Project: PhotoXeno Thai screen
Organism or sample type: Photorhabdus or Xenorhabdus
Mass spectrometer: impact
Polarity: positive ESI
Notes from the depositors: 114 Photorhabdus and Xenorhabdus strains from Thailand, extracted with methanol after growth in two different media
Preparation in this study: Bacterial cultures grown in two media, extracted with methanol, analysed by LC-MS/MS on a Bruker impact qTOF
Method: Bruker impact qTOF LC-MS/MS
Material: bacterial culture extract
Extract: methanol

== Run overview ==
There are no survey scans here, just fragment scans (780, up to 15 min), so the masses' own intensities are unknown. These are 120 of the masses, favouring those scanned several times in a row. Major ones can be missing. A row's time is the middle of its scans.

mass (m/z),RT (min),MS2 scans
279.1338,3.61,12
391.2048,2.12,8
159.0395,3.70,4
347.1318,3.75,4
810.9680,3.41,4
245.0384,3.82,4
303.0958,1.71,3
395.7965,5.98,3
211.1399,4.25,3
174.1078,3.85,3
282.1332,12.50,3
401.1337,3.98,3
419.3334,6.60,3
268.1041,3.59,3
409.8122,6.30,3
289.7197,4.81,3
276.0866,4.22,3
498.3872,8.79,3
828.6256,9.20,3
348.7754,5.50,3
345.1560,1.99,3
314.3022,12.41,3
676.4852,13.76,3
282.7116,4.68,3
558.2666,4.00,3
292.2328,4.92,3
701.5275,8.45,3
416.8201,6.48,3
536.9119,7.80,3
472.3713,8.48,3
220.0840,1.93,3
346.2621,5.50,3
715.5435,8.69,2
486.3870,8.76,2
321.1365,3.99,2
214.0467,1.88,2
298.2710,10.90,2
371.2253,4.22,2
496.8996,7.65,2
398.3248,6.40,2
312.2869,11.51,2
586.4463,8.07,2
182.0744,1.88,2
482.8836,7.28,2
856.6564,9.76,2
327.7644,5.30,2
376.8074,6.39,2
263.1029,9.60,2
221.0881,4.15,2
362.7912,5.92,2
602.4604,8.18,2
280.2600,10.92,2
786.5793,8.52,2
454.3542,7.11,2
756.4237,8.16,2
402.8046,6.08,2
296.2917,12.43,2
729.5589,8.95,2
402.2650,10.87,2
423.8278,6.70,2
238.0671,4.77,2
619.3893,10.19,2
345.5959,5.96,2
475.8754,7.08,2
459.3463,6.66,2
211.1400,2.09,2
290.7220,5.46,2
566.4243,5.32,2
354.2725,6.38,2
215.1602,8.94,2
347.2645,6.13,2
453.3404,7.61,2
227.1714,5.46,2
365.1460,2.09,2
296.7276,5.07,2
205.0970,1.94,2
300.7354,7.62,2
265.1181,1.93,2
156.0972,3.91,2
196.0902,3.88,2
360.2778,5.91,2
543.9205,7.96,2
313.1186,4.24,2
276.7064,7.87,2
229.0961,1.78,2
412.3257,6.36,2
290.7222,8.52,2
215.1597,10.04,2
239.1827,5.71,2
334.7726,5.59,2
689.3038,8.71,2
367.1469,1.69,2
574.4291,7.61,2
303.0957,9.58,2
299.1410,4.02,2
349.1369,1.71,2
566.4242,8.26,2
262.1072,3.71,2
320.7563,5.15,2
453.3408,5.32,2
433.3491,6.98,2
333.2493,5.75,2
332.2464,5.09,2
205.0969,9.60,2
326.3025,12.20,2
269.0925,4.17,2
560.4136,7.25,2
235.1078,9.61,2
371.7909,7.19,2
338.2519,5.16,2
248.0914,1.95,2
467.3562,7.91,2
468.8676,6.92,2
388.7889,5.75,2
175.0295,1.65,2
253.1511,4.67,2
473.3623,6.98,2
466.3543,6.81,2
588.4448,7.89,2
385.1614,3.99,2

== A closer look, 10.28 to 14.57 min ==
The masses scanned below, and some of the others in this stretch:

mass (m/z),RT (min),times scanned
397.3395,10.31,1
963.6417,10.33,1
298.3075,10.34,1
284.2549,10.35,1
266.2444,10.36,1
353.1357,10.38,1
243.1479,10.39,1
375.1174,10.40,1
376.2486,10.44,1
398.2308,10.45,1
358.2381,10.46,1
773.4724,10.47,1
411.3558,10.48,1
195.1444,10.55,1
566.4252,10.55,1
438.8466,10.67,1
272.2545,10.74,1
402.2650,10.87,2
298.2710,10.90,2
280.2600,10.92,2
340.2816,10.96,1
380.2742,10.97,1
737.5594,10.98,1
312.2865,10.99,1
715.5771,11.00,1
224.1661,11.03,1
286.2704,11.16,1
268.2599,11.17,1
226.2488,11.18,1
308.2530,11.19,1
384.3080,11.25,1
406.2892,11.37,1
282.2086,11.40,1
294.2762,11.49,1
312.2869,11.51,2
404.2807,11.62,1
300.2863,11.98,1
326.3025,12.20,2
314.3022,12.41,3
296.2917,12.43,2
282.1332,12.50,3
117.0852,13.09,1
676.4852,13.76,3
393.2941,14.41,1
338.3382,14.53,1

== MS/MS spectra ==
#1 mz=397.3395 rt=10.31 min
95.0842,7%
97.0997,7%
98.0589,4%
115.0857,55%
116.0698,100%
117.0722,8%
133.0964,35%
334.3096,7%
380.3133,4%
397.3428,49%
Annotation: Likely formula C23H44N2O3 ([M+H]+, ion C23H45N2O3+). Class: Carboxylic acids and derivatives.
Peak assignments:
  m/z 95.0842 C7H11+
  m/z 97.0997 C7H13+
  m/z 98.0589 C5H8NO+
  m/z 115.0857 C5H11N2O+
  m/z 116.0698 C5H10NO2+
  m/z 133.0964 C5H13N2O2+
  m/z 334.3096 C22H40NO+ loss of CH5NO2
  m/z 380.3133 C23H42NO3+ loss of NH3
  m/z 397.3428 C23H45N2O3+ (precursor)

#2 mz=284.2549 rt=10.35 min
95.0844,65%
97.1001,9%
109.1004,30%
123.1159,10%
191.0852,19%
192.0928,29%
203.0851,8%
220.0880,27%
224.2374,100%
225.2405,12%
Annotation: Ion formula C17H34NO2+; adduct and structure open.
Peak assignments:
  m/z 95.0844 C7H11+ loss of C10H23NO2
  m/z 97.1001 C7H13+ loss of C10H21NO2
  m/z 109.1004 C8H13+ loss of C9H21NO2
  m/z 123.1159 C9H15+ loss of C8H19NO2
  m/z 224.2374 C15H30N+ loss of C2H4O2

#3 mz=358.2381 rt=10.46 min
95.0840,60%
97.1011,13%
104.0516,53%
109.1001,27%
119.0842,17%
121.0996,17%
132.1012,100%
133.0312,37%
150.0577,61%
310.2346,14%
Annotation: Best ion formula, uncertain: C19H36NO3S+.
Peak assignments:
  m/z 95.0840 C7H11+
  m/z 97.1011 C7H13+
  m/z 104.0516 C4H10NS+
  m/z 109.1001 C8H13+
  m/z 119.0842 C9H11+
  m/z 121.0996 C9H13+
  m/z 132.1012 C6H14NO2+
  m/z 133.0312 C5H9O2S+
  m/z 150.0577 C5H12NO2S+
  m/z 310.2346 C18H32NO3+ loss of CH4S

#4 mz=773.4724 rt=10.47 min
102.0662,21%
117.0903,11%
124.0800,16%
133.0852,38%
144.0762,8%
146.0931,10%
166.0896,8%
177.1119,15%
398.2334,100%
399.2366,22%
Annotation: Best ion formula, uncertain: C38H74N2NaO8S2+.
Peak assignments:
  m/z 117.0903 C6H13O2+
  m/z 144.0762 C8H11NNa+
  m/z 146.0931 C8H13NNa+
  m/z 166.0896 C6H16NO2S+

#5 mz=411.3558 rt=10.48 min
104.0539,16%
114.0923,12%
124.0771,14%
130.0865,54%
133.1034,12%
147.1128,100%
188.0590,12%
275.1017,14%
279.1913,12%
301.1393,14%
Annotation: A weak lead: FA 18:1 amide of lysine, C24H46N2O3, [M+H]+.

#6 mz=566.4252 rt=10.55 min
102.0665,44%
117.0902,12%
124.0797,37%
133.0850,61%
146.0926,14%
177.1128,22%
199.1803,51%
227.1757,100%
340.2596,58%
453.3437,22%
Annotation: Likely formula C30H55N5O5 ([M+H]+, ion C30H56N5O5+). Class: Carboxylic acids and derivatives.
Peak assignments:
  m/z 102.0665 C3H8N3O+
  m/z 117.0902 C6H13O2+
  m/z 146.0926 C5H12N3O2+
  m/z 199.1803 C11H23N2O+
  m/z 340.2596 C18H34N3O3+
Ranked candidates for C30H55N5O5 [M+H]+:
  CC(C)CC1NC(=O)C(CC(C)C)NC(=O)C(CC(C)C)NC(=O)C(CC(C)C)NC(=O)C(CC(C)C)NC1=O, p=0.07
  Viscumamide, CCC(C)C1NC(=O)C(CC(C)C)NC(=O)C(C(C)CC)NC(=O)C(CC(C)C)NC(=O)C(CC(C)C)NC1=O, p=0.03
  something else, p=0.90

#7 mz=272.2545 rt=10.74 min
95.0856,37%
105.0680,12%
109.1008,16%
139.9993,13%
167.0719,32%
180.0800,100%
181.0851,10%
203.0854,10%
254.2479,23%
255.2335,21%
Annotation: Best ion formula, uncertain: C16H34NO2+. A better scan would help confirm this. Some main peaks are unassigned, so the spectrum may be mixed.

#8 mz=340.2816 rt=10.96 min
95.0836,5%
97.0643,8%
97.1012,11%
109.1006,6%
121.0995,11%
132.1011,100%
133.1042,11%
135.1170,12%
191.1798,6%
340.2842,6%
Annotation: A weak lead: FA 14:1 amide of leucine, C20H37NO3, [M+H]+.
Peak assignments:
  m/z 95.0836 C7H11+
  m/z 97.0643 C6H9O+
  m/z 97.1012 C7H13+
  m/z 109.1006 C8H13+
  m/z 121.0995 C9H13+
  m/z 132.1011 C6H14NO2+
  m/z 135.1170 C10H15+
  m/z 191.1798 C14H23+ loss of C6H15NO3
  m/z 340.2842 C20H38NO3+ (precursor)

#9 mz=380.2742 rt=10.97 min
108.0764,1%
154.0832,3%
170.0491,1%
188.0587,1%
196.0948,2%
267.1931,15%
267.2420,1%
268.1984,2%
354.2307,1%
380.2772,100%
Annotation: [M+Na]+ of C20H39NO4; a weak lead is 3-hydroxytetradecanoyl leucine, CCCCCCCCCCCC(O)CC(=O)NC(CC(C)C)C(=O)O or something close to it.
Peak assignments:
  m/z 108.0764 C5H11NNa+
  m/z 154.0832 C6H13NNaO2+
  m/z 380.2772 C20H39NNaO4+ (precursor)
Ranked candidates for C20H39NO4 [M+Na]+:
  3-hydroxytetradecanoyl leucine, CCCCCCCCCCCC(O)CC(=O)NC(CC(C)C)C(=O)O, p=0.31
  something else, p=0.69

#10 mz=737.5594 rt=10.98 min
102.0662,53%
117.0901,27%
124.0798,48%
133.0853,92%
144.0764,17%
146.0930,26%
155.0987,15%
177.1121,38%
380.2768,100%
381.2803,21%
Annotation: Elutes with scan 9, and together they fit one molecule, C20H39NO4, as [M+Na]+ there and [2M+Na]+ here. That would make the ion C40H78N2NaO8+.
Peak assignments:
  m/z 117.0901 C6H13O2+
  m/z 144.0764 C8H11NNa+
  m/z 146.0930 C8H13NNa+

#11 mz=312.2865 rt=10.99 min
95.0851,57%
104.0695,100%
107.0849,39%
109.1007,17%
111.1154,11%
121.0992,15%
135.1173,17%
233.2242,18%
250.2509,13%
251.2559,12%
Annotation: Best ion formula, uncertain: C19H38NO2+.
Peak assignments:
  m/z 95.0851 C7H11+
  m/z 104.0695 C4H10NO2+
  m/z 107.0849 C8H11+
  m/z 109.1007 C8H13+
  m/z 111.1154 C8H15+
  m/z 121.0992 C9H13+
  m/z 135.1173 C10H15+
  m/z 233.2242 C17H29+
  m/z 250.2509 C17H32N+ loss of C2H6O2

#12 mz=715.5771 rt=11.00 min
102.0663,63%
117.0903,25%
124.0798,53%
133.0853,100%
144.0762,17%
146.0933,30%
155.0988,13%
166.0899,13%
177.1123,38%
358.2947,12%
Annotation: Best ion formula, uncertain: C40H79N2O8+. This ion alone may not settle the call.
Peak assignments:
  m/z 117.0903 C6H13O2+
  m/z 358.2947 C20H40NO4+

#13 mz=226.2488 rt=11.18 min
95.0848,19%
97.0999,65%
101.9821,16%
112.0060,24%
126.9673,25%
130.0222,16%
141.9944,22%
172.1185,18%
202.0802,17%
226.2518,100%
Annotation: Ion formula C15H32N+; adduct and structure open. May be an in-source fragment. Some main peaks are unassigned, so the spectrum may be mixed.

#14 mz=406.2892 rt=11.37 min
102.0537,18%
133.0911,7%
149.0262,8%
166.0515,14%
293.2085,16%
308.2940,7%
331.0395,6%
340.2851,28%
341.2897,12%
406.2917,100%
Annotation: Likely formula C22H41NO4 ([M+Na]+, ion C22H41NNaO4+). Class: Carboxylic acids and derivatives. This ion alone may not settle the call.
Peak assignments:
  m/z 102.0537 C4H8NO2+
  m/z 340.2851 C20H38NO3+ loss of C2H3NaO
  m/z 406.2917 C22H41NNaO4+ (precursor)

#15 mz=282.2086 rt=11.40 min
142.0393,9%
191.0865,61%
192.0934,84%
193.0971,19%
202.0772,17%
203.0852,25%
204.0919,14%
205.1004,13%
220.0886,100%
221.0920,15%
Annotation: Likely calcium adduct ion: CaC15H32NO+.

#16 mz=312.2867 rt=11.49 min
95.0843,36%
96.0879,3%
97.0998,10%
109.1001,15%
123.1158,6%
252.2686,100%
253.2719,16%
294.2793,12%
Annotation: Best ion formula, uncertain: C19H38NO2+. A better scan would help confirm this.
Peak assignments:
  m/z 95.0843 C7H11+
  m/z 97.0998 C7H13+
  m/z 109.1001 C8H13+
  m/z 123.1158 C9H15+ loss of C10H23NO2
  m/z 252.2686 C17H34N+ loss of C2H4O2
  m/z 294.2793 C19H36NO+ loss of H2O

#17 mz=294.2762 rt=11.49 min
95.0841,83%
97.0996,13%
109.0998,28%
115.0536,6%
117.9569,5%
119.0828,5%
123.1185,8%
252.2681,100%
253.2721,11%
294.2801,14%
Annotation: Best ion formula, uncertain: C19H36NO+. This ion alone may not settle the call.
Peak assignments:
  m/z 95.0841 C7H11+ loss of C12H25NO
  m/z 97.0996 C7H13+ loss of C12H23NO
  m/z 109.0998 C8H13+ loss of C11H23NO
  m/z 252.2681 C17H34N+ loss of C2H2O
  m/z 294.2801 C19H36NO+ (precursor)

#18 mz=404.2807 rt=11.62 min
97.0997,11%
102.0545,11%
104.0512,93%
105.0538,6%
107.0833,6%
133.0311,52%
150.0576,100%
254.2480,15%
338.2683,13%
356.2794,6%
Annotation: Likely formula C21H41NO4S ([M+H]+, ion C21H42NO4S+). Class: Carboxylic acids and derivatives.
Peak assignments:
  m/z 97.0997 C7H13+
  m/z 102.0545 C4H8NO2+
  m/z 104.0512 C4H10NS+
  m/z 107.0833 C8H11+
  m/z 133.0311 C5H9O2S+
  m/z 150.0576 C5H12NO2S+
  m/z 254.2480 C16H32NO+ loss of C5H10O3S
  m/z 338.2683 C20H36NO3+
  m/z 356.2794 C20H38NO4+ loss of CH4S

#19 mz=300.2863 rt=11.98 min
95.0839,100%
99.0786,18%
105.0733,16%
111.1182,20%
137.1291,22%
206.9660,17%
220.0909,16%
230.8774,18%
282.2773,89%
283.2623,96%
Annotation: [M+H]+ of C18H37NO2; probably Palmitoylethanolamide, CCCCCCCCCCCCCCCC(=O)NCCO or a near isomer.
Peak assignments:
  m/z 95.0839 C7H11+
  m/z 99.0786 C6H11O+
  m/z 282.2773 C18H36NO+ loss of H2O
  m/z 283.2623 C18H35O2+ loss of NH3
Ranked candidates for C18H37NO2 [M+H]+:
  Palmitoylethanolamide, CCCCCCCCCCCCCCCC(=O)NCCO, p=0.34
  something else, p=0.66

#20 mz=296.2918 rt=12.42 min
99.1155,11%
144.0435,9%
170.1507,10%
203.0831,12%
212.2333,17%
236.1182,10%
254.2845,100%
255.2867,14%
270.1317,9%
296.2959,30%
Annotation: Best ion formula, uncertain: C19H38NO+. This ion alone may not settle the call.
Peak assignments:
  m/z 99.1155 C7H15+ loss of C12H23NO
  m/z 254.2845 C17H36N+ loss of C2H2O
  m/z 296.2959 C19H38NO+ (precursor)

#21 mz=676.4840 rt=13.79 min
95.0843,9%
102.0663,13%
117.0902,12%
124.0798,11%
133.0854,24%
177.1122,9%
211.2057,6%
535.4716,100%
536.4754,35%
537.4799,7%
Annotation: PE 31:1, C36H70NO8P, [M+H]+; phosphatidylethanolamine by its class-specific fragments. Sum composition; the individual chains are not resolved.
Peak assignments:
  m/z 95.0843 C7H11+
  m/z 117.0902 C6H13O2+
  m/z 211.2057 C14H27O+
  m/z 535.4716 C34H63O4+ loss of C2H8NO4P

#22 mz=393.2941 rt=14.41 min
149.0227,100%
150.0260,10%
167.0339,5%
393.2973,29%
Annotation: Likely formula C22H42O4 ([M+Na]+, ion C22H42NaO4+).

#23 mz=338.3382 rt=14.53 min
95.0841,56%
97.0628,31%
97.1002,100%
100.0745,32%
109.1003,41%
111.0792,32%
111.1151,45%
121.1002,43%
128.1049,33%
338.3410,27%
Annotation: A weak lead: FA 22:1 amide, C22H43NO, [M+H]+.
Peak assignments:
  m/z 95.0841 C7H11+
  m/z 97.0628 C6H9O+
  m/z 97.1002 C7H13+
  m/z 100.0745 C5H10NO+
  m/z 109.1003 C8H13+
  m/z 111.0792 C7H11O+
  m/z 111.1151 C8H15+
  m/z 121.1002 C9H13+
  m/z 128.1049 C7H14NO+
  m/z 338.3410 C22H44NO+ (precursor)

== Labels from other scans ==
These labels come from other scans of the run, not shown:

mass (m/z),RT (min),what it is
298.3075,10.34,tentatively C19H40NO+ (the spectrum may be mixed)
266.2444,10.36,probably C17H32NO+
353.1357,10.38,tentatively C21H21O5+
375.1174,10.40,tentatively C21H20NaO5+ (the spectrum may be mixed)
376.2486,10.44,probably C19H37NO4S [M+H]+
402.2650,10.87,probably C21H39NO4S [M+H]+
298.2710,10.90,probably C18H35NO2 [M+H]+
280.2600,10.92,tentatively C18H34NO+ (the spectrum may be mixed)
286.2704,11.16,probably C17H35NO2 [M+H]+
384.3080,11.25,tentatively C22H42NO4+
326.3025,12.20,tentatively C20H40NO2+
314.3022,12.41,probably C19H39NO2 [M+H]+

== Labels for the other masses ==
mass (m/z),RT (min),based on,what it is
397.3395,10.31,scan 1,probably C23H44N2O3 [M+H]+
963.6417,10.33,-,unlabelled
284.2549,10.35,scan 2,C17H34NO2+
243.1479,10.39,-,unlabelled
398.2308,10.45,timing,probably [M+Na]+ of the molecule that gives 376.2486 (C19H37NO4S)
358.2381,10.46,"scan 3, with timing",probably [M+H-H2O]+ of the molecule that gives 376.2486 (C19H37NO4S)
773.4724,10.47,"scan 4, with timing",probably [2M+Na]+ of the molecule that gives 376.2486 (C19H37NO4S)
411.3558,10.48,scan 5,"tentatively FA 18:1 amide of lysine, C24H46N2O3 [M+H]+"
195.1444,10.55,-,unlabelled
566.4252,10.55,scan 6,probably C30H55N5O5 [M+H]+
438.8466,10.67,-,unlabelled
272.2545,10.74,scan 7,tentatively C16H34NO2+ (the spectrum may be mixed)
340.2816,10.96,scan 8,"tentatively FA 14:1 amide of leucine, C20H37NO3 [M+H]+"
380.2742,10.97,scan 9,"tentatively 3-hydroxytetradecanoyl leucine or an isomer, C20H39NO4 [M+Na]+"
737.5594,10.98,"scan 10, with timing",probably [2M+Na]+ of the molecule that gives 380.2742 (tentatively 3-hydroxytetradecanoyl leucine or an isomer)
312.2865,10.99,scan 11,tentatively C19H38NO2+
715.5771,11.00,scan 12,tentatively C40H79N2O8+
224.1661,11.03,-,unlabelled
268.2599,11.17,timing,probably [M+H-H2O]+ of the molecule that gives 286.2704 (C17H35NO2)
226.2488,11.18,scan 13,probably C15H32N+ (the spectrum may be mixed)
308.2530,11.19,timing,probably [M+Na]+ of the molecule that gives 286.2704 (C17H35NO2)
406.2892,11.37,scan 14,probably C22H41NO4 [M+Na]+
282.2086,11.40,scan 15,probably a calcium adduct ion
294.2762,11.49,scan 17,tentatively C19H36NO+
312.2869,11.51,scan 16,tentatively C19H38NO2+
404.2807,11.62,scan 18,probably C21H41NO4S [M+H]+
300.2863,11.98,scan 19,"likely Palmitoylethanolamide or an isomer, C18H37NO2 [M+H]+"
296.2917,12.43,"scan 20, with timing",probably [M+H-H2O]+ of the molecule that gives 314.3022 (C19H39NO2)
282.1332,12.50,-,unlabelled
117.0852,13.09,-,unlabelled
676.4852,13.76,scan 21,"PE 31:1, C36H70NO8P [M+H]+"
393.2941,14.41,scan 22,probably C22H42O4 [M+Na]+
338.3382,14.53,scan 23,"tentatively FA 22:1 amide, C22H43NO [M+H]+, usually a lab contaminant"

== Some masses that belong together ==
- At 10.44 min, 4 masses probably come from one molecule, C19H37NO4S: 376.2486 [M+H]+, 398.2308 [M+Na]+, 358.2381 [M+H-H2O]+ and 773.4724 [2M+Na]+.
- At 10.97 min, 2 masses probably come from one molecule, tentatively 3-hydroxytetradecanoyl leucine or an isomer (C20H39NO4): 380.2742 [M+Na]+ and 737.5594 [2M+Na]+.
- At 11.16 min, 3 masses probably come from one molecule, C17H35NO2: 286.2704 [M+H]+, 308.2530 [M+Na]+ and 268.2599 [M+H-H2O]+.
- At 12.41 min, 2 masses probably come from one molecule, C19H39NO2: 314.3022 [M+H]+ and 296.2917 [M+H-H2O]+.